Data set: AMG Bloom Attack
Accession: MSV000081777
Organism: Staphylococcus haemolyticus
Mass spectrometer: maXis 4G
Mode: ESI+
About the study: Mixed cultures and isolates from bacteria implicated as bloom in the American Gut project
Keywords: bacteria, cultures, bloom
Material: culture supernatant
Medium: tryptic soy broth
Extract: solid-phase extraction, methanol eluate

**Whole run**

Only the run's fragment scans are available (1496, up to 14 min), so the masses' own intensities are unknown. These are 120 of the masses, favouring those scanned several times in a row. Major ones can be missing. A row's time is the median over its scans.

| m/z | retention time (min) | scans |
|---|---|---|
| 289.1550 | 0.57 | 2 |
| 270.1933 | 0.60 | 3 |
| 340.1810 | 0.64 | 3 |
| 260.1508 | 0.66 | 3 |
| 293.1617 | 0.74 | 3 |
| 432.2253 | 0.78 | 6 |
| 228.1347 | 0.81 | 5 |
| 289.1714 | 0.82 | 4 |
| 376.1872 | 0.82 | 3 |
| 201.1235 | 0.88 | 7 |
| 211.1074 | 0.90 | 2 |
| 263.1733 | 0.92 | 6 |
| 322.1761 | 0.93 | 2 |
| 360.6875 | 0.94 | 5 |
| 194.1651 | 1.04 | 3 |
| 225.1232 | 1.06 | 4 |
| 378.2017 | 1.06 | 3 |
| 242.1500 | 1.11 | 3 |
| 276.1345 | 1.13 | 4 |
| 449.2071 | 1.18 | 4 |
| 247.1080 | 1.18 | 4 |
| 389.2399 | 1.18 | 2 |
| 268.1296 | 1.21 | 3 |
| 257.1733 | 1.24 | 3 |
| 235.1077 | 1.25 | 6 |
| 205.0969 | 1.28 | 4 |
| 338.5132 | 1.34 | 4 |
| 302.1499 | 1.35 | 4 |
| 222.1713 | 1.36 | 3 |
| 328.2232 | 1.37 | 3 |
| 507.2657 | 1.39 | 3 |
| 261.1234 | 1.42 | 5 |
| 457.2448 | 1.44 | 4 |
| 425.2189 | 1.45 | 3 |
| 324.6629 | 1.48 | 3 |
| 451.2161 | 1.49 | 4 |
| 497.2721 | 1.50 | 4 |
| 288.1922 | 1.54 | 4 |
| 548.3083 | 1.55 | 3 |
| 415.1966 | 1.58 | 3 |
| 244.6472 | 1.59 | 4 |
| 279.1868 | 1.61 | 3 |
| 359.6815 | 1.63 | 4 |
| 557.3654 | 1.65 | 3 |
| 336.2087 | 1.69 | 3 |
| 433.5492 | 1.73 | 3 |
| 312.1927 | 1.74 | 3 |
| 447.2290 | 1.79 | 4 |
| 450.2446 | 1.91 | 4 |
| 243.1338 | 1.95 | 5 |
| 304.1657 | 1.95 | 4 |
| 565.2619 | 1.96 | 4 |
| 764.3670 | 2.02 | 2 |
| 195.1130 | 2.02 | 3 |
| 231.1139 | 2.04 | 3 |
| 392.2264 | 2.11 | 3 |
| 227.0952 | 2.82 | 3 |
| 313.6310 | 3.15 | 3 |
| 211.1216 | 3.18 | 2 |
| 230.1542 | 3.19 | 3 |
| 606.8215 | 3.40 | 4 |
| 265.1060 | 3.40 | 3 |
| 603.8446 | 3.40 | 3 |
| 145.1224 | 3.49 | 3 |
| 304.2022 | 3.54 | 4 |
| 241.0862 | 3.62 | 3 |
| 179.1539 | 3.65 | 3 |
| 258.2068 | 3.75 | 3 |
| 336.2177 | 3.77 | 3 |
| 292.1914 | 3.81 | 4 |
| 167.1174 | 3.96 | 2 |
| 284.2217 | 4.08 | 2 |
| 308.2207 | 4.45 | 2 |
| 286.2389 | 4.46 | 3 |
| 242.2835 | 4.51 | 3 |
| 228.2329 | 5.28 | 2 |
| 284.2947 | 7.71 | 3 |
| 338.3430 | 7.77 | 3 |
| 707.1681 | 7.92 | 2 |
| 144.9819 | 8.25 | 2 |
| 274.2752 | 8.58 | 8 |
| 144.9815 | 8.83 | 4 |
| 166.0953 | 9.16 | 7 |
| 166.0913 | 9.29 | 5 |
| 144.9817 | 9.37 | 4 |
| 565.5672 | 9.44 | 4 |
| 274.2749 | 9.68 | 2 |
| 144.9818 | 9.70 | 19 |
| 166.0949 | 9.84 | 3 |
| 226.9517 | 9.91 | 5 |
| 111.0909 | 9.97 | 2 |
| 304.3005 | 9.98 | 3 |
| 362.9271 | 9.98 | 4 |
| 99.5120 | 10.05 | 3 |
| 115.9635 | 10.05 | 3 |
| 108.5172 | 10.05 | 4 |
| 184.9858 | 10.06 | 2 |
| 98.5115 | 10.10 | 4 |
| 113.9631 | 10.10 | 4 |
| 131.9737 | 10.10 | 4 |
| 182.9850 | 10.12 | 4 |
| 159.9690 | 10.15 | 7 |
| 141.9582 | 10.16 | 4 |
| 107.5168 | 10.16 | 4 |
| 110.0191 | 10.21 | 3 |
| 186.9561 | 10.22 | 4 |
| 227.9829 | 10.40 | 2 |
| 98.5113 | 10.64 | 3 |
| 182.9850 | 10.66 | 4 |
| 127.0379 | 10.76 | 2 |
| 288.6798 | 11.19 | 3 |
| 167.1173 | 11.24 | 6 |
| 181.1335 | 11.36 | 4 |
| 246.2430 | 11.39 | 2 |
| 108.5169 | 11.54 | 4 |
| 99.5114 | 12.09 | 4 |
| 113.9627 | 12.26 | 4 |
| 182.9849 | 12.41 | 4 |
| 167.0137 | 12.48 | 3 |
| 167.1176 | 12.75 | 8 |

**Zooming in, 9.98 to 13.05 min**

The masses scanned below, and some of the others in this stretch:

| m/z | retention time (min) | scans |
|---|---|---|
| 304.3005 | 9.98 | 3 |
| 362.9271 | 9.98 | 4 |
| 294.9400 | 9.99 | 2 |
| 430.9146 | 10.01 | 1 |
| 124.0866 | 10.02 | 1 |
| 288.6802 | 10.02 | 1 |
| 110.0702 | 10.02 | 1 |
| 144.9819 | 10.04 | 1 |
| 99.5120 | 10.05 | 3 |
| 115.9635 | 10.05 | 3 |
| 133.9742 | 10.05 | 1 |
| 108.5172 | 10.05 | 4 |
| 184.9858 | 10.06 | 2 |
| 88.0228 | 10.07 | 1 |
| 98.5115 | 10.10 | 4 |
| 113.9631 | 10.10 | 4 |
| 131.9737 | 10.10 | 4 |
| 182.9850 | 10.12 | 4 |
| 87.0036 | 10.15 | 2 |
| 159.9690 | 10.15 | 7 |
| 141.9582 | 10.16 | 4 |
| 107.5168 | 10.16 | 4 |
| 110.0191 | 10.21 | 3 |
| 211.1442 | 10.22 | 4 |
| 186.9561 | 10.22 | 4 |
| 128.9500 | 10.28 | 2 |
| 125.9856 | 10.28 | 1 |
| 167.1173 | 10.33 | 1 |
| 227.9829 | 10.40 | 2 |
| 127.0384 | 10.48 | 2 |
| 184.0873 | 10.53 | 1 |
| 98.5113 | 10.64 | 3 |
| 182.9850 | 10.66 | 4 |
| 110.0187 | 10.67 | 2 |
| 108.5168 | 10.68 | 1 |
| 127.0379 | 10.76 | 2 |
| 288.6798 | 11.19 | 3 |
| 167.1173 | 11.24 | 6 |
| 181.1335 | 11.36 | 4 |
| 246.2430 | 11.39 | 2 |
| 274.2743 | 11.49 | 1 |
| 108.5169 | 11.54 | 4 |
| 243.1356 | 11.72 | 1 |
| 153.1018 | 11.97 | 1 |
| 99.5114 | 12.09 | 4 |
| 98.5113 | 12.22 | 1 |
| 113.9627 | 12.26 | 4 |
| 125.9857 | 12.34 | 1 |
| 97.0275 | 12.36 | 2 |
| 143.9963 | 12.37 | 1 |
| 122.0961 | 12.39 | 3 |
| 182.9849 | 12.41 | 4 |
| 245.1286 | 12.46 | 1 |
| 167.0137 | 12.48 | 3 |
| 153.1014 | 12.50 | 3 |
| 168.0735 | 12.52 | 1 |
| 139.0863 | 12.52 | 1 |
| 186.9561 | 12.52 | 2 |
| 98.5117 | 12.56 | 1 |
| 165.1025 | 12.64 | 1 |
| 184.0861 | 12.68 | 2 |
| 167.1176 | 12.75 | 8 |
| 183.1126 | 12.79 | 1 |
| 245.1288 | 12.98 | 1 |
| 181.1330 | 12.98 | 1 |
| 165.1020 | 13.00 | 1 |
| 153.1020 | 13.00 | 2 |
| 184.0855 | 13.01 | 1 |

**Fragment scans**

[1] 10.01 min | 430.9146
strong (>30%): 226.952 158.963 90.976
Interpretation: Reads as salt cluster ion. Confidence 0.80.

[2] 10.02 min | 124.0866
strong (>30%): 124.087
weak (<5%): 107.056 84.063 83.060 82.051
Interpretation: Ion formula C6H10N3+; adduct and structure open. Confidence 1.00.
Fragment ions:
- 124.087 = precursor
- 83.060 = C4H7N2+ loss of C2H3N

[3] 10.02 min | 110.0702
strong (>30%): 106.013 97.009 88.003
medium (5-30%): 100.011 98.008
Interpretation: Ion formula C5H8N3+; adduct and structure open. A better scan would help confirm this. Much of the strong signal is not assigned to this ion.

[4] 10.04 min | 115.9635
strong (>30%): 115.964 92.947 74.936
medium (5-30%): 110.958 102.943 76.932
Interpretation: Reads as inorganic or metal-containing ion. Confidence 0.80.

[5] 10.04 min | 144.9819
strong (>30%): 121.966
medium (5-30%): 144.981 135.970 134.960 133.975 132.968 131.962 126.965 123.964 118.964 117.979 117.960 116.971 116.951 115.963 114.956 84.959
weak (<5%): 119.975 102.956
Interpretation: Reads as inorganic or metal-containing ion. Confidence 0.80.

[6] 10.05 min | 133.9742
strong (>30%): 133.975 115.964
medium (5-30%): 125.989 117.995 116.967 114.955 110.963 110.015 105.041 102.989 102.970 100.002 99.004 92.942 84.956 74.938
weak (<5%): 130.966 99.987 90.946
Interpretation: Losses from the precursor: H2O to 115.964. Tentative formulas, best first: C3H4NOS2+ 0.10. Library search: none.

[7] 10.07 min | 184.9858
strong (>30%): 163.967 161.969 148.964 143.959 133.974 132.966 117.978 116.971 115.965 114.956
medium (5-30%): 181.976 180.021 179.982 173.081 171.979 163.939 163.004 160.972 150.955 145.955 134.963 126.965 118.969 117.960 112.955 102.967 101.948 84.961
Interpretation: Reads as inorganic or metal-containing ion. Confidence 0.80.

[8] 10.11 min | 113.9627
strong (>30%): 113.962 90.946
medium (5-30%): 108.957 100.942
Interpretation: Reads as inorganic or metal-containing ion. A better scan would help confirm this. Confidence 0.78.

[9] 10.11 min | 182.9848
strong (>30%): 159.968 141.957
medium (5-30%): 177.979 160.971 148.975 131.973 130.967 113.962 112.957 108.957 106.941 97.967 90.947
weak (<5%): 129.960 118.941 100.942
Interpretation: Reads as inorganic or metal-containing ion. Confidence 0.80.

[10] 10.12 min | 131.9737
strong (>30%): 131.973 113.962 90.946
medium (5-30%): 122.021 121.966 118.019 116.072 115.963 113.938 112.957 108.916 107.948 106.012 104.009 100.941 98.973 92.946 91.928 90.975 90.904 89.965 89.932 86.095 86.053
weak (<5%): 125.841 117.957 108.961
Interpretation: Reads as inorganic or metal-containing ion. Confidence 0.80.

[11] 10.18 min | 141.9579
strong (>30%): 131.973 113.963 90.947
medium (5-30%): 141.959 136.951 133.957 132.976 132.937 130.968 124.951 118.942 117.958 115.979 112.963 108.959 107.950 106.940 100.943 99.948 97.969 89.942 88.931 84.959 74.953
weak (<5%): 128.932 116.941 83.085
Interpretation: Reads as inorganic or metal-containing ion. Confidence 0.80.

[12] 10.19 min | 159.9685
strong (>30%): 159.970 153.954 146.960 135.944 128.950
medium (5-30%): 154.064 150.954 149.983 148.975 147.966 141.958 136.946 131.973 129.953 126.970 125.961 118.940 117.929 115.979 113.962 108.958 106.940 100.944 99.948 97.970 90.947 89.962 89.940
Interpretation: Reads as inorganic or metal-containing ion. Confidence 0.80.

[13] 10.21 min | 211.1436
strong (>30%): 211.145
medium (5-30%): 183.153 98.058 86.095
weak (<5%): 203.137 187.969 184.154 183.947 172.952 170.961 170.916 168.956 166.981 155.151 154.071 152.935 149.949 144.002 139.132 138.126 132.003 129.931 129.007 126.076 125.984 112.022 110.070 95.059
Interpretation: [M+H]+ of C11H18N2O2; a weak lead is Cyclo(proline-leucine), CC(C)CC1NC(=O)C2CCCN2C1=O or something close to it. Confidence 0.51.
Fragment ions:
- 211.145 = precursor
- 138.126 = C9H16N+ loss of C2H3NO2
- 98.058 = C5H8NO+
- 95.059 = C5H7N2+
- 86.095 = C5H12N+

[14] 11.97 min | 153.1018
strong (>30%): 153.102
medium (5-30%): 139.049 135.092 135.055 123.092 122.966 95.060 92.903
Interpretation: Ion C8H13N2O+, likely [M+H]+ of C8H12N2O; structure open. Confidence 0.90.
Fragment ions:
- 153.102 = precursor
- 135.092 = C8H11N2+ loss of H2O
- 123.092 = C7H11N2+ loss of CH2O
- 95.060 = C5H7N2+ loss of C3H6O

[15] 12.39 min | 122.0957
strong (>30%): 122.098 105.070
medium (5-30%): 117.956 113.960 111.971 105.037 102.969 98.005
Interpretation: Best ion formula, uncertain: C8H12N+. Confidence 0.85.
Fragment ions:
- 105.070 = C8H9+ loss of NH3

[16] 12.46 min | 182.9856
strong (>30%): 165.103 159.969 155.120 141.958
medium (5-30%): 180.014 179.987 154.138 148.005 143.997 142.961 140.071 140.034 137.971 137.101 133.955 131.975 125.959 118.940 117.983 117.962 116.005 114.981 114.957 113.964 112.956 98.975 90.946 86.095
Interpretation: Reads as inorganic or metal-containing ion. A better scan would help confirm this. Confidence 0.78.

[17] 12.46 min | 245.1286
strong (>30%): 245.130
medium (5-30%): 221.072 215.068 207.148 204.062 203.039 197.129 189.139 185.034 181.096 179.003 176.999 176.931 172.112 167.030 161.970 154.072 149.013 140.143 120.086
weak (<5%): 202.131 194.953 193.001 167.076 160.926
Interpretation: Best ion formula, uncertain: C14H17N2O2+.

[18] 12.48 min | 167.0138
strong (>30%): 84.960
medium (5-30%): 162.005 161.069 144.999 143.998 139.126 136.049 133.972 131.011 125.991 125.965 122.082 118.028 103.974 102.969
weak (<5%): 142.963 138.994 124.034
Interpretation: Likely manganese adduct ion: MnC6H10NO+. Confidence 0.63.

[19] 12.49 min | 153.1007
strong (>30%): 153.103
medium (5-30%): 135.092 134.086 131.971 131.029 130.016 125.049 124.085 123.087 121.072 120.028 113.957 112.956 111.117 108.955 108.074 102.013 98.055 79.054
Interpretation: Ion formula C8H13N2O+; adduct and structure open. A better scan would help confirm this.

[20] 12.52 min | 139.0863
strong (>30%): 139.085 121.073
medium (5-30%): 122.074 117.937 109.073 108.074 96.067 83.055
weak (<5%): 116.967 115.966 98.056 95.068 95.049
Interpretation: Ion formula C7H11N2O+; adduct and structure open. A better scan would help confirm this.

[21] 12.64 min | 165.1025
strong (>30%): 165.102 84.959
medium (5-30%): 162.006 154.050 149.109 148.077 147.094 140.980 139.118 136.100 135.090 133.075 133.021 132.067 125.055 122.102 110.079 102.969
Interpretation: Best ion formula, uncertain: C9H13N2O+. A better scan would help confirm this. Much of the strong signal is not assigned to this ion.

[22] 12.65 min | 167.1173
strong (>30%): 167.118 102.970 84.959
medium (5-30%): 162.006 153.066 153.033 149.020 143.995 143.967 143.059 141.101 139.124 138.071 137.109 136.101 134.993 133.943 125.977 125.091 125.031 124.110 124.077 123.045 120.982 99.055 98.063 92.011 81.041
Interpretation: Best ion formula, uncertain: C9H15N2O+. A better scan would help confirm this. Much of the strong signal is not assigned to this ion.

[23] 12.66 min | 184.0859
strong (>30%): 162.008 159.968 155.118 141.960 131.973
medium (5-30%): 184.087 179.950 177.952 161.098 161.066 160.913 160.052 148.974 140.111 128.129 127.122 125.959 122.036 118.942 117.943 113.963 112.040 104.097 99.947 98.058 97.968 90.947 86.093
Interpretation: Reads as inorganic or metal-containing ion. A better scan would help confirm this. Confidence 0.78.

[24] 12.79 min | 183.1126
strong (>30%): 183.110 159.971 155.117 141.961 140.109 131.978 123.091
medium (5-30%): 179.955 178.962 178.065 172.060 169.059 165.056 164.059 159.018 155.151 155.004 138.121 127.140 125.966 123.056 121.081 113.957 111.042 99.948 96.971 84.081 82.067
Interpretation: Best ion formula, uncertain: C9H15N2O2+. A better scan would help confirm this. Much of the strong signal is not assigned to this ion.

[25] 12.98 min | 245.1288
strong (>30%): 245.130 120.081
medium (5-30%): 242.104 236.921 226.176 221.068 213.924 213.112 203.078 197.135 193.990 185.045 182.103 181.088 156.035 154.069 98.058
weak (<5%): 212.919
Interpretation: Ion C14H17N2O2+, likely [M+H]+ of C14H16N2O2; structure open.

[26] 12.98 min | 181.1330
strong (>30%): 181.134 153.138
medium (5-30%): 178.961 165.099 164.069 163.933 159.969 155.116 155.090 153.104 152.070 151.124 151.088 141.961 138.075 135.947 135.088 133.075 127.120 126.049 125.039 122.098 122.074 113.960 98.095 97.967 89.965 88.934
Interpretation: Best ion formula, uncertain: C10H17N2O+.

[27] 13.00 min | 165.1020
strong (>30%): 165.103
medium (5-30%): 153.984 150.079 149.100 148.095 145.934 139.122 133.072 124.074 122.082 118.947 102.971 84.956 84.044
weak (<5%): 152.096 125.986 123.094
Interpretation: Ion formula C9H13N2O+; adduct and structure open. A better scan would help confirm this.

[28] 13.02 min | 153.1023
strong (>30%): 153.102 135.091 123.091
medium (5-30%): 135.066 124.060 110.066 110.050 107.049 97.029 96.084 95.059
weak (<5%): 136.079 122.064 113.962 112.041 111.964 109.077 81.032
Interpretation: Ion C8H13N2O+, likely [M+H]+ of C8H12N2O; structure open. Confidence 0.89.
Fragment ions:
- 153.102 = precursor
- 135.091 = C8H11N2+ loss of H2O
- 123.091 = C7H11N2+ loss of CH2O
- 109.077 = C6H9N2+ loss of C2H4O
- 107.049 = C7H7O+ loss of CH6N2
- 95.059 = C5H7N2+ loss of C3H6O
- 81.032 = C5H5O+ loss of C3H8N2
Possible structures for C8H12N2O [M+H]+ (probability):
- 2,5-diimino-6-methylhept-3-enal, CC(C)C(=N)C=CC(=N)C=O 11%
- (2,5-dimethyl-6-methylidene-1H-pyrazin-3-yl)methanol, C=C1NC(C)=C(CO)N=C1C 9%
- CCc1cnc(CCO)cn1 (in silico) 4%
- other 76%

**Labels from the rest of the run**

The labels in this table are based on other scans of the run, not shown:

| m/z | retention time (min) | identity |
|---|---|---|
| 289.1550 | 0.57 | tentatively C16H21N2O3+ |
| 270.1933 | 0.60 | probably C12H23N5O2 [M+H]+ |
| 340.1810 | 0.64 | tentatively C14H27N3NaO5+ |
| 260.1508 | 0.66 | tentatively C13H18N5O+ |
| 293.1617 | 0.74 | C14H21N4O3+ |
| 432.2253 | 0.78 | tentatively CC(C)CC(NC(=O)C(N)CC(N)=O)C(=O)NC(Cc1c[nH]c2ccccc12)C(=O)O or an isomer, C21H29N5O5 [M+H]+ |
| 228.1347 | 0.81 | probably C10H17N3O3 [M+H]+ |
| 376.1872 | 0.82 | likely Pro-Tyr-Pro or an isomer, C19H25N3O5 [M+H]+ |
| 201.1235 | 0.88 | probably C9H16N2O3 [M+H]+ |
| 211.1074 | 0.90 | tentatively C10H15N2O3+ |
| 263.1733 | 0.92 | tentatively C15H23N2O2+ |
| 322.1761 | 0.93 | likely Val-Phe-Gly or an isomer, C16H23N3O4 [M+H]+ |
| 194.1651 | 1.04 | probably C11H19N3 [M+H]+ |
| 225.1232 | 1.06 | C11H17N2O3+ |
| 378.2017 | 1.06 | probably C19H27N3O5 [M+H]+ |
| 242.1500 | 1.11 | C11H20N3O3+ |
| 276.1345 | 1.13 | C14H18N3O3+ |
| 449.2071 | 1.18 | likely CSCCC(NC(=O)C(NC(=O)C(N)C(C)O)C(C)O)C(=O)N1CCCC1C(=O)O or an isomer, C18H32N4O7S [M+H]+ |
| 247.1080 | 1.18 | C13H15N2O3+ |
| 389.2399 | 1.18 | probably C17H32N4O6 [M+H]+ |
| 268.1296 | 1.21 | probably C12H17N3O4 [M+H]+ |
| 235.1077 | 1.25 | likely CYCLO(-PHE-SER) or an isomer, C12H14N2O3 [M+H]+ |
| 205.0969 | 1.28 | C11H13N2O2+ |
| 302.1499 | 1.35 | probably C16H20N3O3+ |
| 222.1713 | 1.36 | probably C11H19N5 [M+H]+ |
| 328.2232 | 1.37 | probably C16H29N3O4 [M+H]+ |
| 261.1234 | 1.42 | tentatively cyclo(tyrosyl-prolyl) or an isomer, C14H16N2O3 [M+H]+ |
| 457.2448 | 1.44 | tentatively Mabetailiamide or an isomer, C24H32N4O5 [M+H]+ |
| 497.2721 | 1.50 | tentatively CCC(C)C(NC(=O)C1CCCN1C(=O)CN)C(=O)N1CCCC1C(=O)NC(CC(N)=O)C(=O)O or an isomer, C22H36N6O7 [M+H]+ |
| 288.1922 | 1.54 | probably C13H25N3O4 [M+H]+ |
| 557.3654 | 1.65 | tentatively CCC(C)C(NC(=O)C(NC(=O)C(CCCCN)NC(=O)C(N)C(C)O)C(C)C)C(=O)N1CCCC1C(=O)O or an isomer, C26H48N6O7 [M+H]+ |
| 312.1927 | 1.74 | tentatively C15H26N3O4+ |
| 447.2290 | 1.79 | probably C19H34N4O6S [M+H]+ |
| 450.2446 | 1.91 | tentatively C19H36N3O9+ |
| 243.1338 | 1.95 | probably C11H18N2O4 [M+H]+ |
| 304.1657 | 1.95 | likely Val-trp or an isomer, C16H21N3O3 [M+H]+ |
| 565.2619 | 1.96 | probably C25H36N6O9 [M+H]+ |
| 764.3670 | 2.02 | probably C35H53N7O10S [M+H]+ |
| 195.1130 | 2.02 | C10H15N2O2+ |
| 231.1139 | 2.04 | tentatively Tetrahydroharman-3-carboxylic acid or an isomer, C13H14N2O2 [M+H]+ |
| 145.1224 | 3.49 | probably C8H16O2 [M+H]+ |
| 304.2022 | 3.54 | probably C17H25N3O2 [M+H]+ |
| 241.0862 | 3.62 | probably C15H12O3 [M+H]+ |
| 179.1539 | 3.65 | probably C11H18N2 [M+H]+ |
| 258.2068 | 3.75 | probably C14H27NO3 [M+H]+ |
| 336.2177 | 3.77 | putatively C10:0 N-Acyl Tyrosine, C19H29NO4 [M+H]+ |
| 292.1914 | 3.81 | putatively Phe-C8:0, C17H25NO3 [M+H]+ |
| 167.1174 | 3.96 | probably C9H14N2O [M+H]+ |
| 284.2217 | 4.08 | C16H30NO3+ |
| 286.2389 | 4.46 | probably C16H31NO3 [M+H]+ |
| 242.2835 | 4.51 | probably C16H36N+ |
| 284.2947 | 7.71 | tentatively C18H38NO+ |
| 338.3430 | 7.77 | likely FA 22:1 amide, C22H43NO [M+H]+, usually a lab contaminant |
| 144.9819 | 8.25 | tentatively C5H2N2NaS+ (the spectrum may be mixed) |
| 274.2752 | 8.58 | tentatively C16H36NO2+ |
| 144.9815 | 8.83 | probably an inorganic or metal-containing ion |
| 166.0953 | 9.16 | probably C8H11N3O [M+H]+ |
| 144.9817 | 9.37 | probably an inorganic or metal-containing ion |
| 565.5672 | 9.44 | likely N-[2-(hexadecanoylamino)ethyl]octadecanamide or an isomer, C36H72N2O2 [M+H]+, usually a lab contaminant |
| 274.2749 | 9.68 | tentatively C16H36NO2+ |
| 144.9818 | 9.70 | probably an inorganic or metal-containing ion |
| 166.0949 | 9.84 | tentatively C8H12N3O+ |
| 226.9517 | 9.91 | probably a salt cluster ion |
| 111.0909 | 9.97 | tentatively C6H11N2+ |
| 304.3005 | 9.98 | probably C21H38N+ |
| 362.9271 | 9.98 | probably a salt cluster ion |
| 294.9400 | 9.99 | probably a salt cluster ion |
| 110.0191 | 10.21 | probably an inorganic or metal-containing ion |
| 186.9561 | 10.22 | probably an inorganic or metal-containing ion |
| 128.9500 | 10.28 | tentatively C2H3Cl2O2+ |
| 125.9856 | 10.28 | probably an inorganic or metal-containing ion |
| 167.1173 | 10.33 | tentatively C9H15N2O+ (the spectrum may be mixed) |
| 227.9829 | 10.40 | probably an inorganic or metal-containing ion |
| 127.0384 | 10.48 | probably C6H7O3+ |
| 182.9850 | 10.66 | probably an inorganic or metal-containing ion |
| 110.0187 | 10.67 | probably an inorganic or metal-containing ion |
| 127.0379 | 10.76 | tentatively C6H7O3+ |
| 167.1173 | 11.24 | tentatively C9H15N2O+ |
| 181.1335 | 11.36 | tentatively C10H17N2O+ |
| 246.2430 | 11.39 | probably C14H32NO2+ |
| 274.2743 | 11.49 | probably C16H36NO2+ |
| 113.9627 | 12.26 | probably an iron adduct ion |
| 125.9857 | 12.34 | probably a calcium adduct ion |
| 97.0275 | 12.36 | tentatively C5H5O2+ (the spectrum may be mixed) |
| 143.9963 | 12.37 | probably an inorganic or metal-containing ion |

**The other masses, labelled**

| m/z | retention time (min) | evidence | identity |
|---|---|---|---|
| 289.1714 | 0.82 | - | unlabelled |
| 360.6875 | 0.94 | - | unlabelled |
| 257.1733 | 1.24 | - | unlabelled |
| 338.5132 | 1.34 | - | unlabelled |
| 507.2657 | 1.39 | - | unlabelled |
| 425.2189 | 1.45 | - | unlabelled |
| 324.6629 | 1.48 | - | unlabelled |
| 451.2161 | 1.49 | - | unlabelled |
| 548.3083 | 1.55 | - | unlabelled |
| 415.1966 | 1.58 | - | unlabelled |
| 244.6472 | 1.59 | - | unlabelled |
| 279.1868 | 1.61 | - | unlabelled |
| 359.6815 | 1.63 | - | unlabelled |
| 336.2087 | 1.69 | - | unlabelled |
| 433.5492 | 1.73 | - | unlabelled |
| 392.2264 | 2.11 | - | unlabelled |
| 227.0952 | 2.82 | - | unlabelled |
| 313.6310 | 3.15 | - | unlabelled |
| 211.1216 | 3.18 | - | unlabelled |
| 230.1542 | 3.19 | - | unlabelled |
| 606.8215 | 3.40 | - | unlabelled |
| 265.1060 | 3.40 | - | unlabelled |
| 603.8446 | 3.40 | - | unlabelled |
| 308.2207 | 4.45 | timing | probably [M+Na]+ of the molecule that gives 286.2389 (C16H31NO3) |
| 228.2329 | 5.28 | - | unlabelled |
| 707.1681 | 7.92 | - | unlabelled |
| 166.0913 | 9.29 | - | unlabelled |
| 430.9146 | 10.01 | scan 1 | probably a salt cluster ion |
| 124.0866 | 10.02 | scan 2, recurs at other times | C6H10N3+ (perhaps background, or a peak's tail) |
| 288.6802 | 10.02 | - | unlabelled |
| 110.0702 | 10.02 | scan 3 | probably C5H8N3+ (the spectrum may be mixed) |
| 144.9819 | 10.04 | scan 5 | probably an inorganic or metal-containing ion |
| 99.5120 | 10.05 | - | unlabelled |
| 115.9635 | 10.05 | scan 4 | probably an inorganic or metal-containing ion |
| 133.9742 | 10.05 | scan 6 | unlabelled |
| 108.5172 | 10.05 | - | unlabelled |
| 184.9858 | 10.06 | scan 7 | probably an inorganic or metal-containing ion |
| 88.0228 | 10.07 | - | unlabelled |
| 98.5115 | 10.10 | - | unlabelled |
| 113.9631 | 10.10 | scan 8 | probably an inorganic or metal-containing ion |
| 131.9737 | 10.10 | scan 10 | probably an inorganic or metal-containing ion |
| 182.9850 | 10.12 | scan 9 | probably an inorganic or metal-containing ion |
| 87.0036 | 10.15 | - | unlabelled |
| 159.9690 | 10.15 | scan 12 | probably an inorganic or metal-containing ion |
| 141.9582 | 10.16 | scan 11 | probably an inorganic or metal-containing ion |
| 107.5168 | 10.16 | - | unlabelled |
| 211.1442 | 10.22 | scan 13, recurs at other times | tentatively Cyclo(proline-leucine) or an isomer, C11H18N2O2 [M+H]+ (perhaps background, or a peak's tail) |
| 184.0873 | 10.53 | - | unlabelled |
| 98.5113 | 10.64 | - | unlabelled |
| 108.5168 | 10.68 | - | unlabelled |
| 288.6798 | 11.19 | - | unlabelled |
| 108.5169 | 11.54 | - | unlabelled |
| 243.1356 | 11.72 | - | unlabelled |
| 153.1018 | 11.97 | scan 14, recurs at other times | probably C8H12N2O [M+H]+ (perhaps background, or a peak's tail) |
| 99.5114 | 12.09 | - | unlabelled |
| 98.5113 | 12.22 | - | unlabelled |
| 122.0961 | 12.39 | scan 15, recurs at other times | tentatively C8H12N+ (perhaps background, or a peak's tail) |
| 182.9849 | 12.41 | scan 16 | probably an inorganic or metal-containing ion |
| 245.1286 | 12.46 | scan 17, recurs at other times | tentatively C14H17N2O2+ (perhaps background, or a peak's tail) |
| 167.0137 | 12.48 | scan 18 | probably a manganese adduct ion |
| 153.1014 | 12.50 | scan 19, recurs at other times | probably C8H13N2O+ (perhaps background, or a peak's tail) |
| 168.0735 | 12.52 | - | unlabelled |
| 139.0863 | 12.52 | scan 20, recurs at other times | probably C7H11N2O+ (perhaps background, or a peak's tail) |
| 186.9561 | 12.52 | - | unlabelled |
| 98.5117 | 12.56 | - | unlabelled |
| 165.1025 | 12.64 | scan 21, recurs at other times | tentatively C9H13N2O+ (the spectrum may be mixed) (perhaps background, or a peak's tail) |
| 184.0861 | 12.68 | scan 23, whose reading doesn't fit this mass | unlabelled |
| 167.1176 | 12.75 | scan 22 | tentatively C9H15N2O+ (the spectrum may be mixed) |
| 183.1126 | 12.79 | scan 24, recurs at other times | tentatively C9H15N2O2+ (the spectrum may be mixed) (perhaps background, or a peak's tail) |
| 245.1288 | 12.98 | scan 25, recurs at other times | probably C14H16N2O2 [M+H]+ (perhaps background, or a peak's tail) |
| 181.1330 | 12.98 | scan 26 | tentatively C10H17N2O+ |
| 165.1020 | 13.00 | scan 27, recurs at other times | probably C9H13N2O+ (perhaps background, or a peak's tail) |
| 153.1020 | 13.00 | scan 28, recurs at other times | probably C8H12N2O [M+H]+ (perhaps background, or a peak's tail) |
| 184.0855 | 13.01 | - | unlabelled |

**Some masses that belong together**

- At 4.46 min, 2 masses probably come from one molecule, C16H31NO3: 286.2389 [M+H]+ and 308.2207 [M+Na]+.